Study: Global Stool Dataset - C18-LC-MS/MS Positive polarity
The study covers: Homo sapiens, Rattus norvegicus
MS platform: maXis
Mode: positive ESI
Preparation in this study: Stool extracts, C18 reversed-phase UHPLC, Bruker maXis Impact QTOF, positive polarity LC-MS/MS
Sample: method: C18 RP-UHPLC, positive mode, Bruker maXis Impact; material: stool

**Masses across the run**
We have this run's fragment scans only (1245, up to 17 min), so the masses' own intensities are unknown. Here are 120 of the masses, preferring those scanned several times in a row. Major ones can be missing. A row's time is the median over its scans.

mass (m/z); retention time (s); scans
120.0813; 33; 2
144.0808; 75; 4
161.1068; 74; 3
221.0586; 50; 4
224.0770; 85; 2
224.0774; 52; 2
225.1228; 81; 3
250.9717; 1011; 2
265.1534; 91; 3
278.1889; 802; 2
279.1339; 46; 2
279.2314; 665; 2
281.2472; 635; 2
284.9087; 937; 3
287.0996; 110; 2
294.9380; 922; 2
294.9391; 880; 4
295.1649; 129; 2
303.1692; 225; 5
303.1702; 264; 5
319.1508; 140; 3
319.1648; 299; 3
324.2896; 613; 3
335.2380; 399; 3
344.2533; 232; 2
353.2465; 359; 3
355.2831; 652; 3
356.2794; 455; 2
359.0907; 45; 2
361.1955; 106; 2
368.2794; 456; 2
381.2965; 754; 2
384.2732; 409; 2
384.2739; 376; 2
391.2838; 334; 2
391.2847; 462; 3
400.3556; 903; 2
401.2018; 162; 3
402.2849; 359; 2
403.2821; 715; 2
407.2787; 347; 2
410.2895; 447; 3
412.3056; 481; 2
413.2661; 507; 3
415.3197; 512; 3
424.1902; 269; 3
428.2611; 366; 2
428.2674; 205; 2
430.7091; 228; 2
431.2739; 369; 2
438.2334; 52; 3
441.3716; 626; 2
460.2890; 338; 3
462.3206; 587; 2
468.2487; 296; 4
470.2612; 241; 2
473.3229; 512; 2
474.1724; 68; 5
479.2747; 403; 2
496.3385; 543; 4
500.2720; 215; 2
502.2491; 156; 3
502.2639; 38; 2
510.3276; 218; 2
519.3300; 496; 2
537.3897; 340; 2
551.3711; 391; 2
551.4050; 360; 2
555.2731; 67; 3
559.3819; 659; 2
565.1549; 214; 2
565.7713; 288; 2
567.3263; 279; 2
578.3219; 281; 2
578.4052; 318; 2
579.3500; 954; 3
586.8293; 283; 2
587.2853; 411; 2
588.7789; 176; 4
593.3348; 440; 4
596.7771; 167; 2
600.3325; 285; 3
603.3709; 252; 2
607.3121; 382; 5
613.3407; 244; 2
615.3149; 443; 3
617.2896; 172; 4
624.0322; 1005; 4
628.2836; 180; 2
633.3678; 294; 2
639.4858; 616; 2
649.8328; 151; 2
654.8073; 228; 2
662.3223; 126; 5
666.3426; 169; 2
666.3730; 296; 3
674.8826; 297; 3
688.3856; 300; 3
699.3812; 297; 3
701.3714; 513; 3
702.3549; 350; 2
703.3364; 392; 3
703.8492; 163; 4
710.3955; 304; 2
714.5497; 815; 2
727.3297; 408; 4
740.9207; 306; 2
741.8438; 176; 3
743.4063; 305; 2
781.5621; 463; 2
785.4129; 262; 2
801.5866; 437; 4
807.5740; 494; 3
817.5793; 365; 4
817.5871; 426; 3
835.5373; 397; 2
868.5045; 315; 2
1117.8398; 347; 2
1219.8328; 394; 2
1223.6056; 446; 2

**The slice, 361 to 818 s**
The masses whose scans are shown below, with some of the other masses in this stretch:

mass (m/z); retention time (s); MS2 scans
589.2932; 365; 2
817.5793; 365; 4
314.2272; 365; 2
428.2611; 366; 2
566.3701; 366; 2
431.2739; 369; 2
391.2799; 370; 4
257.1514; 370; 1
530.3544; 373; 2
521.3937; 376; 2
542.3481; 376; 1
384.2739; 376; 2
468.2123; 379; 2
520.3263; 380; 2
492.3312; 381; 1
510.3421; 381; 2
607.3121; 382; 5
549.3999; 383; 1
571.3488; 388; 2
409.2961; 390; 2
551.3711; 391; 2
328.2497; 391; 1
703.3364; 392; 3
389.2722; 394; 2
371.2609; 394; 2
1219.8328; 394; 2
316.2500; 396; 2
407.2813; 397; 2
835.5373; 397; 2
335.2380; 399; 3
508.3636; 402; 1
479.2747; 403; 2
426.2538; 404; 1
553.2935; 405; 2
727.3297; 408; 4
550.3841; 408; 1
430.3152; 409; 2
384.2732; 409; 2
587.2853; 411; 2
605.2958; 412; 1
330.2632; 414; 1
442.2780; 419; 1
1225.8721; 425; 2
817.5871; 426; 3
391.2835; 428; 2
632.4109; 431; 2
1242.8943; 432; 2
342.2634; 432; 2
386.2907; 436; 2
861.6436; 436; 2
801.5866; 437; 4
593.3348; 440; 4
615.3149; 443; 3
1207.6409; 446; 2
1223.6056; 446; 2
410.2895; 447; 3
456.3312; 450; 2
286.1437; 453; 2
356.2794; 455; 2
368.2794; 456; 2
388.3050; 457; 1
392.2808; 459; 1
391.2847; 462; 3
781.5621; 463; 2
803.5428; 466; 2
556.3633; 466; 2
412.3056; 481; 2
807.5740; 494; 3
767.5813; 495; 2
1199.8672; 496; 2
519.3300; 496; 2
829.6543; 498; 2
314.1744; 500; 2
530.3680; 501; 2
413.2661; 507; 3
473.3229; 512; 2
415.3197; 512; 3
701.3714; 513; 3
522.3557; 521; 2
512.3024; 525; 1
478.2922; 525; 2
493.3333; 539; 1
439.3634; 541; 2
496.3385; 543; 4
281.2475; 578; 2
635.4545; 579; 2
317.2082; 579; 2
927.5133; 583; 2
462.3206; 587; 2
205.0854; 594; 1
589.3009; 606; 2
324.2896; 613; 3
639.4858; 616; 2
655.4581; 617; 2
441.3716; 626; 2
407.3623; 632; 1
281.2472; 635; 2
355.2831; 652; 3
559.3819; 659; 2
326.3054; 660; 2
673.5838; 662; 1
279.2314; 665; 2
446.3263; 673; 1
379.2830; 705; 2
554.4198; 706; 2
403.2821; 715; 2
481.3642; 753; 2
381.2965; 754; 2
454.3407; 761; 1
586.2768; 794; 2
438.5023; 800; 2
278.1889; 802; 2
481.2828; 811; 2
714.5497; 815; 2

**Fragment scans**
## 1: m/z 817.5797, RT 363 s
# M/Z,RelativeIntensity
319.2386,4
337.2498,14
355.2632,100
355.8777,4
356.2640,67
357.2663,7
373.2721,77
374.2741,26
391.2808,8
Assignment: Composition C48H81O10+; not identified further. Likely class: Steroids and steroid derivatives.
Peaks:
- 391.2808 = C24H39O4+
- 373.2721 = C24H37O3+
- 355.2632 = C24H35O2+
- 337.2498 = C24H33O+

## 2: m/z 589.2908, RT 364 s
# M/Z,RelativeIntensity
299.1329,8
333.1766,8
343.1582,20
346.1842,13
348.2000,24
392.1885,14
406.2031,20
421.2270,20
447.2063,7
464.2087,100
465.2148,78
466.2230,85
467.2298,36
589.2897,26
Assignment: Tentative formulas, best first: C26H45N4O9S+ 0.21.

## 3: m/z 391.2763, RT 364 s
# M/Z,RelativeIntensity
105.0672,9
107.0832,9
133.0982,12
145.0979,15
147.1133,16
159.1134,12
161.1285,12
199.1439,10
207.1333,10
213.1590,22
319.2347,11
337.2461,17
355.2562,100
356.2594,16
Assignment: Mass differences fit 2 H2O to 355.2562, 3 H2O to 337.2461.

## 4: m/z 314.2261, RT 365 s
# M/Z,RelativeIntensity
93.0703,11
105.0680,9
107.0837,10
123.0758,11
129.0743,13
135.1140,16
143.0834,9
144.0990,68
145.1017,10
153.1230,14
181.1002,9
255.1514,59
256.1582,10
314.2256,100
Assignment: Mass differences fit C3H9N to 255.1514. Low-mass fragments fit 93.0703 C7H9+.

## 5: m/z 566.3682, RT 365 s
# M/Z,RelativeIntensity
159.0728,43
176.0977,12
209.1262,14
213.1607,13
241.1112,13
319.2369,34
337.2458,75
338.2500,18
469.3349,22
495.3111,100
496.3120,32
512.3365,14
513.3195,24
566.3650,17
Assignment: Mass differences fit 3 H2O to 512.3365.

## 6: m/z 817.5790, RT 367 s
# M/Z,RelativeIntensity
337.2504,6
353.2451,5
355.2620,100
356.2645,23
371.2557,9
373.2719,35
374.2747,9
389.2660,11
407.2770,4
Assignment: Best ion formula, uncertain: C48H81O10+.
Peaks:
- 407.2770 = C24H39O5+
- 389.2660 = C24H37O4+
- 373.2719 = C24H37O3+
- 371.2557 = C24H35O3+
- 355.2620 = C24H35O2+
- 353.2451 = C24H33O2+
- 337.2504 = C24H33O+

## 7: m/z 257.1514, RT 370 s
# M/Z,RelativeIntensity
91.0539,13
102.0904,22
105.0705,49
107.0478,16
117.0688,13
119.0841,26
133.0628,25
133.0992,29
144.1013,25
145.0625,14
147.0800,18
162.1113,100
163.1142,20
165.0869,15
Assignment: Low-mass fragments fit 105.0705 C8H9+, 91.0539 C7H7+.

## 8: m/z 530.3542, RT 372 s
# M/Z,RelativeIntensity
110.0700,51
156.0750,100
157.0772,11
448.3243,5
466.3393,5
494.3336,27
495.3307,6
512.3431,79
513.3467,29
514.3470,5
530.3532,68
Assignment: Best ion formula, uncertain: C30H48N3O5+. This scan alone may not settle the call.

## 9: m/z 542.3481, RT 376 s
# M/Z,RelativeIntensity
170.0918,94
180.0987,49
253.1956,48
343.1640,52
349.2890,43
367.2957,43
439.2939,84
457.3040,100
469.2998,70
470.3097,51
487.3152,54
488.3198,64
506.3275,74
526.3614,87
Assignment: C29H52NO6S+; most likely C29H51NO6S as [M+H]+. No structure assigned. This scan alone may not settle the call.
Peaks:
- 506.3275 = C29H48NO4S+ (loss of 2 H2O)
- 488.3198 = C29H46NO3S+ (loss of 3 H2O)
- 470.3097 = C29H44NO2S+
- 253.1956 = C19H25+

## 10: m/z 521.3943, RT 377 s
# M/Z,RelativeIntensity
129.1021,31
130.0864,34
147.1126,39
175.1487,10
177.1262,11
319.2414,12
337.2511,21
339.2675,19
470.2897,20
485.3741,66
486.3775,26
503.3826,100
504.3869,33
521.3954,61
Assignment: [M+H]+ of C30H52N2O5: Lys-DCA, CC(CCC(=O)NC(CCCCN)C(=O)O)C1CCC2C3CCC4CC(O)CCC4(C)C3CC(O)C12C, or an isomer much like it. Likely class: Steroids and steroid derivatives.
Candidates for C30H52N2O5 [M+H]+, with the chance of each:
- Lys-DCA, CC(CCC(=O)NC(CCCCN)C(=O)O)C1CCC2C3CCC4CC(O)CCC4(C)C3CC(O)C12C, p=14%
- CC(CCC(=O)NCCCCC(N)C(=O)O)C1CCC2C3CCC4CC(O)CCC4(C)C3CC(O)C12C, p=3%
- none of these, p=83%
Peaks:
- 521.3954 = C30H53N2O5+ (precursor)
- 503.3826 = C30H51N2O4+ (loss of H2O)
- 485.3741 = C30H49N2O3+ (loss of 2 H2O)
- 177.1262 = C12H17O+
- 175.1487 = C13H19+
- 147.1126 = C6H15N2O2+
- 130.0864 = C6H12NO2+
- 129.1021 = C6H13N2O+

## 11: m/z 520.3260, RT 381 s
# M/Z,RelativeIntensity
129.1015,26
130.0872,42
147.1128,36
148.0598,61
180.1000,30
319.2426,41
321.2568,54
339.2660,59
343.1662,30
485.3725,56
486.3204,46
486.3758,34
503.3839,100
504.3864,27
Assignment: Best ion formula, uncertain: C29H46NO7+. This scan alone may not settle the call.

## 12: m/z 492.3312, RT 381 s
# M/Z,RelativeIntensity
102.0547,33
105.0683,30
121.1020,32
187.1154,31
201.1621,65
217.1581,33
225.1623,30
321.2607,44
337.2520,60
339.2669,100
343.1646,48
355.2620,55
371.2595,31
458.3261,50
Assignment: Composition C28H46NO6+; not identified further.

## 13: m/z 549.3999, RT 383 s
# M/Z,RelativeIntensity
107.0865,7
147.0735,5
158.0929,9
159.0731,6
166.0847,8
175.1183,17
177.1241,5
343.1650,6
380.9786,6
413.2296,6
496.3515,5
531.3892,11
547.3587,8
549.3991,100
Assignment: Best ion formula, uncertain: C30H53N4O5+.

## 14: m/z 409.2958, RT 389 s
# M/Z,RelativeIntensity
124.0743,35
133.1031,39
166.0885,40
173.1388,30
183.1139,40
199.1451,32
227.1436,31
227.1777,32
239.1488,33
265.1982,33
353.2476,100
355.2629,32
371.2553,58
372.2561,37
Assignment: Best ion formula, uncertain: C24H41O5+. Much of the strong signal is not assigned to this ion.

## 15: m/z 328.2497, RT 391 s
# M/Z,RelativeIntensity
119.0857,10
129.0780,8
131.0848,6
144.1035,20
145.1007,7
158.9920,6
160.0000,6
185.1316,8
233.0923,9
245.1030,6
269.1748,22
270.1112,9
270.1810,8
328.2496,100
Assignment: Mass differences fit C3H9N to 269.1748. Low-mass fragments fit 119.0857 C9H11+.

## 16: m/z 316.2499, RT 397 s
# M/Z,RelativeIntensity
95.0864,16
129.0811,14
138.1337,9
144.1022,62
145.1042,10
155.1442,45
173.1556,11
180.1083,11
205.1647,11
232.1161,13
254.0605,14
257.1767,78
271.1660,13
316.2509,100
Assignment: Mass differences fit C3H9N to 257.1767. Low-mass fragments fit 144.1022 C7H14NO2+, 95.0864 C7H11+.

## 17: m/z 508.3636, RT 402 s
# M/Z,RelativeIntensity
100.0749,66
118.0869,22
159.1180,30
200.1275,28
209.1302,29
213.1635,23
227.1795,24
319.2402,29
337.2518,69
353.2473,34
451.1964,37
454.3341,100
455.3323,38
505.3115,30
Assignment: Composition C29H50NO6+; not identified further. Much of the strong signal is not assigned to this ion.

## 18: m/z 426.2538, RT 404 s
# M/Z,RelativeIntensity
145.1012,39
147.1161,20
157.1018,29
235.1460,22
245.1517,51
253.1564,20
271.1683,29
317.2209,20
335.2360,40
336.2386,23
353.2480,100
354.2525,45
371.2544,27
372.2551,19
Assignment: Low-mass fragments fit 157.1018 C12H13+, 147.1161 C11H15+, 145.1012 C11H13+.

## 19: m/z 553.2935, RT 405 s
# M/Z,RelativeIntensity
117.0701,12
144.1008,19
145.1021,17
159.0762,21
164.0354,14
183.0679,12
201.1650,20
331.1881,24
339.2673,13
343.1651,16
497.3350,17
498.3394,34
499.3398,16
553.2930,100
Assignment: Low-mass fragments fit 117.0701 C9H9+.

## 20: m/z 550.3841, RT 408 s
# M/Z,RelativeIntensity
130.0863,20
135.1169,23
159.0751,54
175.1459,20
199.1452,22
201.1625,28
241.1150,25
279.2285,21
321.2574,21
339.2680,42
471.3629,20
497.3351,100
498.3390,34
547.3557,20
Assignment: [M+H]+ of C30H51N3O6; probably Citrulline-UDCA, CC(CCC(=O)NC(CCCNC(N)=O)C(=O)O)C1CCC2C3C(O)CC4CC(O)CCC4(C)C3CCC12C or a near isomer. Likely class: Steroids and steroid derivatives.
Candidates for C30H51N3O6 [M+H]+, with the chance of each:
- Citrulline-UDCA, CC(CCC(=O)NC(CCCNC(N)=O)C(=O)O)C1CCC2C3C(O)CC4CC(O)CCC4(C)C3CCC12C, p=26%
- Citrulline-DCA, CC(CCC(=O)NC(CCCNC(N)=O)C(=O)O)C1CCC2C3CCC4CC(O)CCC4(C)C3CC(O)C12C, p=4%
- none of these, p=70%
Peaks:
- 497.3351 = C30H45N2O4+ (loss of 2 H2O + NH3)
- 339.2680 = C24H35O+
- 279.2285 = C13H31N2O4+
- 201.1625 = C15H21+
- 159.0751 = C6H11N2O3+
- 135.1169 = C10H15+
- 130.0863 = C6H12NO2+

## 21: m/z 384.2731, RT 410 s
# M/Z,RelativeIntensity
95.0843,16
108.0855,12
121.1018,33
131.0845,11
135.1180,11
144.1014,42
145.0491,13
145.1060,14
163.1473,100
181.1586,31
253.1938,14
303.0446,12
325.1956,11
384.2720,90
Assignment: Best ion formula, uncertain: C21H38NO5+.
Peaks:
- 384.2720 = C21H38NO5+ (precursor)
- 253.1938 = C19H25+
- 181.1586 = C12H21O+
- 163.1473 = C12H19+
- 145.0491 = C6H9O4+
- 144.1014 = C7H14NO2+
- 131.0845 = C10H11+
- 121.1018 = C9H13+
- 95.0843 = C7H11+

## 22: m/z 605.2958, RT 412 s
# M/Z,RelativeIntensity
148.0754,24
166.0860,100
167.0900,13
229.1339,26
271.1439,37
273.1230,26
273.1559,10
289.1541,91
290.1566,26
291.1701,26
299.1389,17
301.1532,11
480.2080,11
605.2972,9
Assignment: C33H41N4O7+; most likely C33H40N4O7 as [M+H]+. No structure assigned. Likely class: Tetrapyrroles and derivatives.
Peaks:
- 605.2972 = C33H41N4O7+ (precursor)
- 301.1532 = C17H21N2O3+
- 299.1389 = C17H19N2O3+
- 291.1701 = C16H23N2O3+
- 289.1541 = C16H21N2O3+
- 273.1559 = C11H21N4O4+
- 273.1230 = C15H17N2O3+
- 271.1439 = C16H19N2O2+
- 229.1339 = C14H17N2O+
- 166.0860 = C9H12NO2+
- 148.0754 = C9H10NO+

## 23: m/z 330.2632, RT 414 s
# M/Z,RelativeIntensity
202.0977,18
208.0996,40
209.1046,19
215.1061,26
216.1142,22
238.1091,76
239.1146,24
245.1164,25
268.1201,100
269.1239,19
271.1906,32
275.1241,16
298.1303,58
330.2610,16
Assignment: Best ion formula, uncertain: C18H36NO4+. Much of the strong signal is not assigned to this ion.

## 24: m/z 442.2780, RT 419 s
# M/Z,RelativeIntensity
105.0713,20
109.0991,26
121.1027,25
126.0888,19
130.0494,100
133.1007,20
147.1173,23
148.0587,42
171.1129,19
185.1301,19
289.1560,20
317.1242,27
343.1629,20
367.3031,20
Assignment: Best ion formula, uncertain: C23H40NO7+. This scan alone may not settle the call. Much of the strong signal is not assigned to this ion.

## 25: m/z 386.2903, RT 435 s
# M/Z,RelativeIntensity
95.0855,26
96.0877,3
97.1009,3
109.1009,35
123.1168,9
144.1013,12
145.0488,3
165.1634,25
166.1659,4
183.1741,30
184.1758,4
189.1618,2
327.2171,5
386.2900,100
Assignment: C21H40NO5+; most likely C21H39NO5 as [M+H]+. No structure assigned.
Peaks:
- 386.2900 = C21H40NO5+ (precursor)
- 327.2171 = C18H31O5+ (loss of C3H9N)
- 183.1741 = C12H23O+
- 165.1634 = C12H21+
- 145.0488 = C6H9O4+
- 144.1013 = C7H14NO2+
- 123.1168 = C9H15+
- 109.1009 = C8H13+
- 97.1009 = C7H13+
- 95.0855 = C7H11+

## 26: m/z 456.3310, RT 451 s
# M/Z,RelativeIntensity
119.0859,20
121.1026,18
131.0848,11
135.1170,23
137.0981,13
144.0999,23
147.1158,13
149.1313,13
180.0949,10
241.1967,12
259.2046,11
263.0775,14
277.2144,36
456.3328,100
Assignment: Tentatively the lipid CAR 18:2;O2 (C25H45NO6, [M+H]+). This scan alone may not settle the call.
Peaks:
- 456.3328 = C25H46NO6+ (precursor)
- 277.2144 = C18H29O2+
- 149.1313 = C11H17+
- 147.1158 = C11H15+
- 135.1170 = C10H15+
- 131.0848 = C10H11+
- 119.0859 = C9H11+

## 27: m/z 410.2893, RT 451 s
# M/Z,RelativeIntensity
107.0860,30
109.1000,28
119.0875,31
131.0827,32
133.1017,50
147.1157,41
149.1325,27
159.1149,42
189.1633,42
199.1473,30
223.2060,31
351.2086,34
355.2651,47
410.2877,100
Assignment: Best ion formula, uncertain: C23H40NO5+.
Peaks:
- 410.2877 = C23H40NO5+ (precursor)
- 223.2060 = C15H27O+
- 199.1473 = C15H19+
- 189.1633 = C14H21+
- 149.1325 = C11H17+
- 147.1157 = C11H15+
- 133.1017 = C10H13+
- 109.1000 = C8H13+
- 107.0860 = C8H11+

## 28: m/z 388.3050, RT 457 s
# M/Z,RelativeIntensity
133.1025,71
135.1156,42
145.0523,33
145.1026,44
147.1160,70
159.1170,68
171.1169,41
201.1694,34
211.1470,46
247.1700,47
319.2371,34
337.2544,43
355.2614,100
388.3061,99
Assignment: Low-mass fragments fit 171.1169 C13H15+, 159.1170 C12H15+, 147.1160 C11H15+.

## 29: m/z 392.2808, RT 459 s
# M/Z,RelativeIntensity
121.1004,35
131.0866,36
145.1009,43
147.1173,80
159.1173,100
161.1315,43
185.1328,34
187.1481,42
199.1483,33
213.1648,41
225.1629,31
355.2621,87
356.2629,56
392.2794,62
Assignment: Best ion formula, uncertain: C23H38NO4+. Likely class: Steroids and steroid derivatives.
Peaks:
- 392.2794 = C23H38NO4+ (precursor)
- 199.1483 = C15H19+
- 187.1481 = C14H19+
- 185.1328 = C14H17+
- 161.1315 = C12H17+
- 159.1173 = C12H15+
- 147.1173 = C11H15+
- 145.1009 = C11H13+
- 121.1004 = C9H13+

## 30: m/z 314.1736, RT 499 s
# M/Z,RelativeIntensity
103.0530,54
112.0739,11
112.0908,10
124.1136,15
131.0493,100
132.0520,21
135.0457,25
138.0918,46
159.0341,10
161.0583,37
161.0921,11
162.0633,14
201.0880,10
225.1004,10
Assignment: Best ion formula, uncertain: C19H24NO3+.
Peaks:
- 161.0583 = C10H9O2+
- 138.0918 = C8H12NO+
- 131.0493 = C9H7O+
- 103.0530 = C8H7+

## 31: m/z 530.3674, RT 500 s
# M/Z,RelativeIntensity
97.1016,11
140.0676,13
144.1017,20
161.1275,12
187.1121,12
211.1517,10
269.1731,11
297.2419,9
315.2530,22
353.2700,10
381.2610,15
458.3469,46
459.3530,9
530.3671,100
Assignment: Low-mass fragments fit 97.1016 C7H13+.

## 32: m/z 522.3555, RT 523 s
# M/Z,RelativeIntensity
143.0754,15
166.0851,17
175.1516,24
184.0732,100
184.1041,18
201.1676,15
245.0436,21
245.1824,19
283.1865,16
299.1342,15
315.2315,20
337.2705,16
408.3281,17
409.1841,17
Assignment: Best ion formula, uncertain: C26H53NO7P+.

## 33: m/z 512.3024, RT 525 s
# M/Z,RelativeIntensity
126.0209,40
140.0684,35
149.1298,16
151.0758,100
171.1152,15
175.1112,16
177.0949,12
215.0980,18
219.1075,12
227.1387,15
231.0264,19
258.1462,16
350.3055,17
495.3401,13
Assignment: Best ion formula, uncertain: C27H46NO6S+. This scan alone may not settle the call.
Peaks:
- 350.3055 = C22H40NO2+
- 219.1075 = C13H17NS+•
- 177.0949 = C8H17O2S+
- 175.1112 = C12H15O+
- 171.1152 = C13H15+
- 151.0758 = C9H11O2+
- 126.0209 = C2H8NO3S+

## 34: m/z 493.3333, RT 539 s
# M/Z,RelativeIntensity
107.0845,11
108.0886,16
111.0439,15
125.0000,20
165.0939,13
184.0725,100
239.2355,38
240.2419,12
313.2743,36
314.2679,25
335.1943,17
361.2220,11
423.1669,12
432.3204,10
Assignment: No annotation.

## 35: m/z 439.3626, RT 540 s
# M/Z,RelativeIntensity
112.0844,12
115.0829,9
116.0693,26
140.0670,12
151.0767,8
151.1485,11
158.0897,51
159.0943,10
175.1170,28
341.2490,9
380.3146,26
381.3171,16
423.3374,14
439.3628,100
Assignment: Composition C24H47N4O3+; not identified further.

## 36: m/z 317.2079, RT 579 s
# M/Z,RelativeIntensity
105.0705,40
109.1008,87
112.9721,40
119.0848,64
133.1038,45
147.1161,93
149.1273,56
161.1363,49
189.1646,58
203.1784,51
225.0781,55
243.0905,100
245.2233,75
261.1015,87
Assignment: Composition C18H30NaO3+; not identified further. This ion alone may not settle the call. Much of the strong signal is not assigned to this ion.

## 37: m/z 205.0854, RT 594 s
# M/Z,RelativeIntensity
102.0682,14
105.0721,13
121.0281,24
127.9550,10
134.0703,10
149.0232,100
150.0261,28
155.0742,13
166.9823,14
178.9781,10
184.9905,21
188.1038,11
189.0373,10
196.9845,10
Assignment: Composition C12H13O3+; not identified further.

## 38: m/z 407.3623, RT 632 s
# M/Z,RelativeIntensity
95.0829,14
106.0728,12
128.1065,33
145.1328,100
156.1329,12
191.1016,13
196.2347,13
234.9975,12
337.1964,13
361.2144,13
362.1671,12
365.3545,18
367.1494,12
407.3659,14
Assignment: Best ion formula, uncertain: C25H47N2O2+.

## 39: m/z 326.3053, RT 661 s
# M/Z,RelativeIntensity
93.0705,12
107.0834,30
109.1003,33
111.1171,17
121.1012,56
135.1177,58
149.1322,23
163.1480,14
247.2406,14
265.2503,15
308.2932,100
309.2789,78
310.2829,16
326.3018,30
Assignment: Likely the lipid NAE 18:1 (C20H39NO2, [M+H]+).
Peaks:
- 326.3018 = C20H40NO2+ (precursor)
- 309.2789 = C20H37O2+ (loss of NH3)
- 308.2932 = C20H38NO+ (loss of H2O)
- 265.2503 = C18H33O+ (loss of C2H7NO)
- 247.2406 = C18H31+
- 163.1480 = C12H19+
- 149.1322 = C11H17+
- 121.1012 = C9H13+
- 111.1171 = C8H15+
- 109.1003 = C8H13+
- 93.0705 = C7H9+

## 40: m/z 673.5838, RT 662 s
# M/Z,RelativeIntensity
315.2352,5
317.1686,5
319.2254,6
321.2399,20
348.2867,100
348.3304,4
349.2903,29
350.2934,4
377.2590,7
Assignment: Elutes with scan 39, and together they fit one molecule, C20H39NO2, as [M+H]+ there and [2M+Na]+ here. The ion is then C40H78N2NaO4+.

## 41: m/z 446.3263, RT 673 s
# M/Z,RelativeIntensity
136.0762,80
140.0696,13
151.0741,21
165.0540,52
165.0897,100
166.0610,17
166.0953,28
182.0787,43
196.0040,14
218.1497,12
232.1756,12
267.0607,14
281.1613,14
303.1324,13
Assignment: Composition C27H44NO4+; not identified further.

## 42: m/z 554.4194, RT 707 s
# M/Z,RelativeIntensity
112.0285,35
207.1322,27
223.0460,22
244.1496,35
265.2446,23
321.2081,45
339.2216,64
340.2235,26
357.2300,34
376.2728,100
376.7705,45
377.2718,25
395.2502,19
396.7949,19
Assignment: No annotation.

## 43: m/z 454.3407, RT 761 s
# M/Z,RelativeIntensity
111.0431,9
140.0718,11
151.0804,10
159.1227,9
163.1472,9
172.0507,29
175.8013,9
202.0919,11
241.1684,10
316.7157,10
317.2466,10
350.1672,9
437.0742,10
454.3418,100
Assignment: Low-mass fragments fit 163.1472 C12H19+, 159.1227 C6H15N4O+.

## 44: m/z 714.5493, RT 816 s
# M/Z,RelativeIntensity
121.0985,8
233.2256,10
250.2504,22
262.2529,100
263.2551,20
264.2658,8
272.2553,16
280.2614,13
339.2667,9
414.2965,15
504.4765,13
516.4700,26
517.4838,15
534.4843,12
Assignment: C40H76NO9+; most likely C40H75NO9 as [M+H]+. No structure assigned. Likely class: Sphingolipids.
Peaks:
- 534.4843 = C34H64NO3+
- 504.4765 = C33H62NO2+
- 339.2667 = C24H35O+
- 280.2614 = C18H34NO+
- 262.2529 = C18H32N+
- 233.2256 = C17H29+

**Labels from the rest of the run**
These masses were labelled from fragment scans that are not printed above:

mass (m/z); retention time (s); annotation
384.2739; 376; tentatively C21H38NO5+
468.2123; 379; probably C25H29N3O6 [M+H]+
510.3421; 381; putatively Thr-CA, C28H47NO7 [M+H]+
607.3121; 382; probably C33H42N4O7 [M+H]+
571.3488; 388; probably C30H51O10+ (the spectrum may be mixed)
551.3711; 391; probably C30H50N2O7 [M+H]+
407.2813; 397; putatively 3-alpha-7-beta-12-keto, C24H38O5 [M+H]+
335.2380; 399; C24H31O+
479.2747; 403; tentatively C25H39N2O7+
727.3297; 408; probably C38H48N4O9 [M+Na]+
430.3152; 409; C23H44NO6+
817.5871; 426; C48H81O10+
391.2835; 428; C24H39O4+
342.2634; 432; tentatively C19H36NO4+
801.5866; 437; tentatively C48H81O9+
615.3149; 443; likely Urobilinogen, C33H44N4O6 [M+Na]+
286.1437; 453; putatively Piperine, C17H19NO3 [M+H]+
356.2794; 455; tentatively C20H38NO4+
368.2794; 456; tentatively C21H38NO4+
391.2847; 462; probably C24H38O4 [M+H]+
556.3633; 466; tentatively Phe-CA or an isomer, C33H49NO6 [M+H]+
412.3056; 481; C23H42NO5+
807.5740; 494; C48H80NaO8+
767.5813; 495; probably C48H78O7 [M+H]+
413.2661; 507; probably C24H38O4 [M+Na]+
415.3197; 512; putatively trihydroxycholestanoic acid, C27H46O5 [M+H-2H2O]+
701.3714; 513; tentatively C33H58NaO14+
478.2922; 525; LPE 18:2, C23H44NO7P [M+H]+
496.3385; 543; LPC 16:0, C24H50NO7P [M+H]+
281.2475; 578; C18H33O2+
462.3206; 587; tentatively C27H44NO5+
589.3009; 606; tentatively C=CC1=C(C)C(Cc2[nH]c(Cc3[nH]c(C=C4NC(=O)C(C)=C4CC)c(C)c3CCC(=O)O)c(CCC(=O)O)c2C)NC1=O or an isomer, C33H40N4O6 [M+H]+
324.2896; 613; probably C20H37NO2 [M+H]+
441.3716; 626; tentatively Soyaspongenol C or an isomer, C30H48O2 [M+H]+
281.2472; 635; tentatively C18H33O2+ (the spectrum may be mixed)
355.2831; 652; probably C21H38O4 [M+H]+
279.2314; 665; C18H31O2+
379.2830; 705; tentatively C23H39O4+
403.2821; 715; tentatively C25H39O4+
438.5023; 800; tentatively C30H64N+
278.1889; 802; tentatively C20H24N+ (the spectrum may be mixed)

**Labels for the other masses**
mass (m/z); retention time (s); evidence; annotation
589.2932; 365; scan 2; not assigned
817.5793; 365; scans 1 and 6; C48H81O10+
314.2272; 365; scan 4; not assigned
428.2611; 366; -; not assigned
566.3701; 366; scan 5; not assigned
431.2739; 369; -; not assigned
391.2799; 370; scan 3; not assigned
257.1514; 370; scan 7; not assigned
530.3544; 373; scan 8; tentatively C30H48N3O5+
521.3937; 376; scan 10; Lys-DCA or an isomer, C30H52N2O5 [M+H]+
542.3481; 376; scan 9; probably C29H51NO6S [M+H]+
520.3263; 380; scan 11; tentatively C29H46NO7+
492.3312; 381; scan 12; probably C28H46NO6+
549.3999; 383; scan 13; tentatively C30H53N4O5+
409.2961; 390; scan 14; tentatively C24H41O5+ (the spectrum may be mixed)
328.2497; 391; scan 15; not assigned
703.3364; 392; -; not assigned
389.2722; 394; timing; probably [M+H-H2O]+ of the molecule that gives 407.2813 (putatively 3-alpha-7-beta-12-keto)
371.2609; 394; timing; probably [M+H-2H2O]+ of the molecule that gives 407.2813 (putatively 3-alpha-7-beta-12-keto)
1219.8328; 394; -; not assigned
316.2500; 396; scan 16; not assigned
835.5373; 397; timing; probably [2M+Na]+ of the molecule that gives 407.2813 (putatively 3-alpha-7-beta-12-keto)
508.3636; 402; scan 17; probably C29H50NO6+ (the spectrum may be mixed)
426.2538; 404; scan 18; not assigned
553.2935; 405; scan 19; not assigned
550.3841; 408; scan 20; likely Citrulline-UDCA or an isomer, C30H51N3O6 [M+H]+
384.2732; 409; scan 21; tentatively C21H38NO5+
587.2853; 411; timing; probably [M+H-H2O]+ of the molecule that gives 605.2958 (C33H40N4O7)
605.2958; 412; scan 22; probably C33H40N4O7 [M+H]+
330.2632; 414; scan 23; tentatively C18H36NO4+ (the spectrum may be mixed)
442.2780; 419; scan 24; tentatively C23H40NO7+ (the spectrum may be mixed)
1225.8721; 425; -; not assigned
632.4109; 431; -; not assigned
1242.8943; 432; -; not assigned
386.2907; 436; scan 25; probably C21H39NO5 [M+H]+
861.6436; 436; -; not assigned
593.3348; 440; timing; probably [M+H]+ of the molecule that gives 615.3149 (likely Urobilinogen)
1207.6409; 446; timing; probably [2M+Na]+ of the molecule that gives 615.3149 (likely Urobilinogen)
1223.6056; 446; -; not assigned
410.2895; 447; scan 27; tentatively C23H40NO5+
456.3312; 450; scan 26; tentatively CAR 18:2;O2, C25H45NO6 [M+H]+
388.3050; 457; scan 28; not assigned
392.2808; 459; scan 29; tentatively C23H38NO4+
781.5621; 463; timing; probably [2M+H]+ of the molecule that gives 391.2847 (C24H38O4)
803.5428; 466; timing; probably [2M+Na]+ of the molecule that gives 391.2847 (C24H38O4)
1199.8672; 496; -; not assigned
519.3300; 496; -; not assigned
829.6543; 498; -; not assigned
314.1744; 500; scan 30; tentatively C19H24NO3+
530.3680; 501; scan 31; not assigned
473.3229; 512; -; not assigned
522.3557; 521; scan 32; tentatively C26H53NO7P+
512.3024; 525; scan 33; tentatively C27H46NO6S+
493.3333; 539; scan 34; not assigned
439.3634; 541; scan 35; probably C24H47N4O3+
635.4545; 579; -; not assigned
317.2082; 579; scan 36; probably C18H30NaO3+ (the spectrum may be mixed)
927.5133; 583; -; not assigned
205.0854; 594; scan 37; probably C12H13O3+
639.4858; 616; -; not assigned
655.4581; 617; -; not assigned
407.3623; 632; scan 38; tentatively C25H47N2O2+
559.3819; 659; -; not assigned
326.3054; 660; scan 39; likely NAE 18:1, C20H39NO2 [M+H]+
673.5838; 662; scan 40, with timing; probably [2M+Na]+ of the molecule that gives 326.3054 (likely NAE 18:1)
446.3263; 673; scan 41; probably C27H44NO4+
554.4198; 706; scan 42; not assigned
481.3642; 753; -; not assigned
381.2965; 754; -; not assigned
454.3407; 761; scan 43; not assigned
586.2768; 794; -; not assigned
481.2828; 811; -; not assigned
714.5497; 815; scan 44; probably C40H75NO9 [M+H]+

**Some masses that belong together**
- At 397 s, 4 masses probably come from one molecule, putatively 3-alpha-7-beta-12-keto (C24H38O5): 407.2813 [M+H]+, 389.2722 [M+H-H2O]+, 371.2609 [M+H-2H2O]+ and 835.5373 [2M+Na]+.
- At 412 s, 2 masses probably come from one molecule, C33H40N4O7: 605.2958 [M+H]+ and 587.2853 [M+H-H2O]+.
- At 443 s, 3 masses probably come from one molecule, likely Urobilinogen (C33H44N4O6): 615.3149 [M+Na]+, 593.3348 [M+H]+ and 1207.6409 [2M+Na]+.
- At 462 s, 3 masses probably come from one molecule, C24H38O4: 391.2847 [M+H]+, 781.5621 [2M+H]+ and 803.5428 [2M+Na]+.
- At 660 s, 2 masses probably come from one molecule, likely NAE 18:1 (C20H39NO2): 326.3054 [M+H]+ and 673.5838 [2M+Na]+.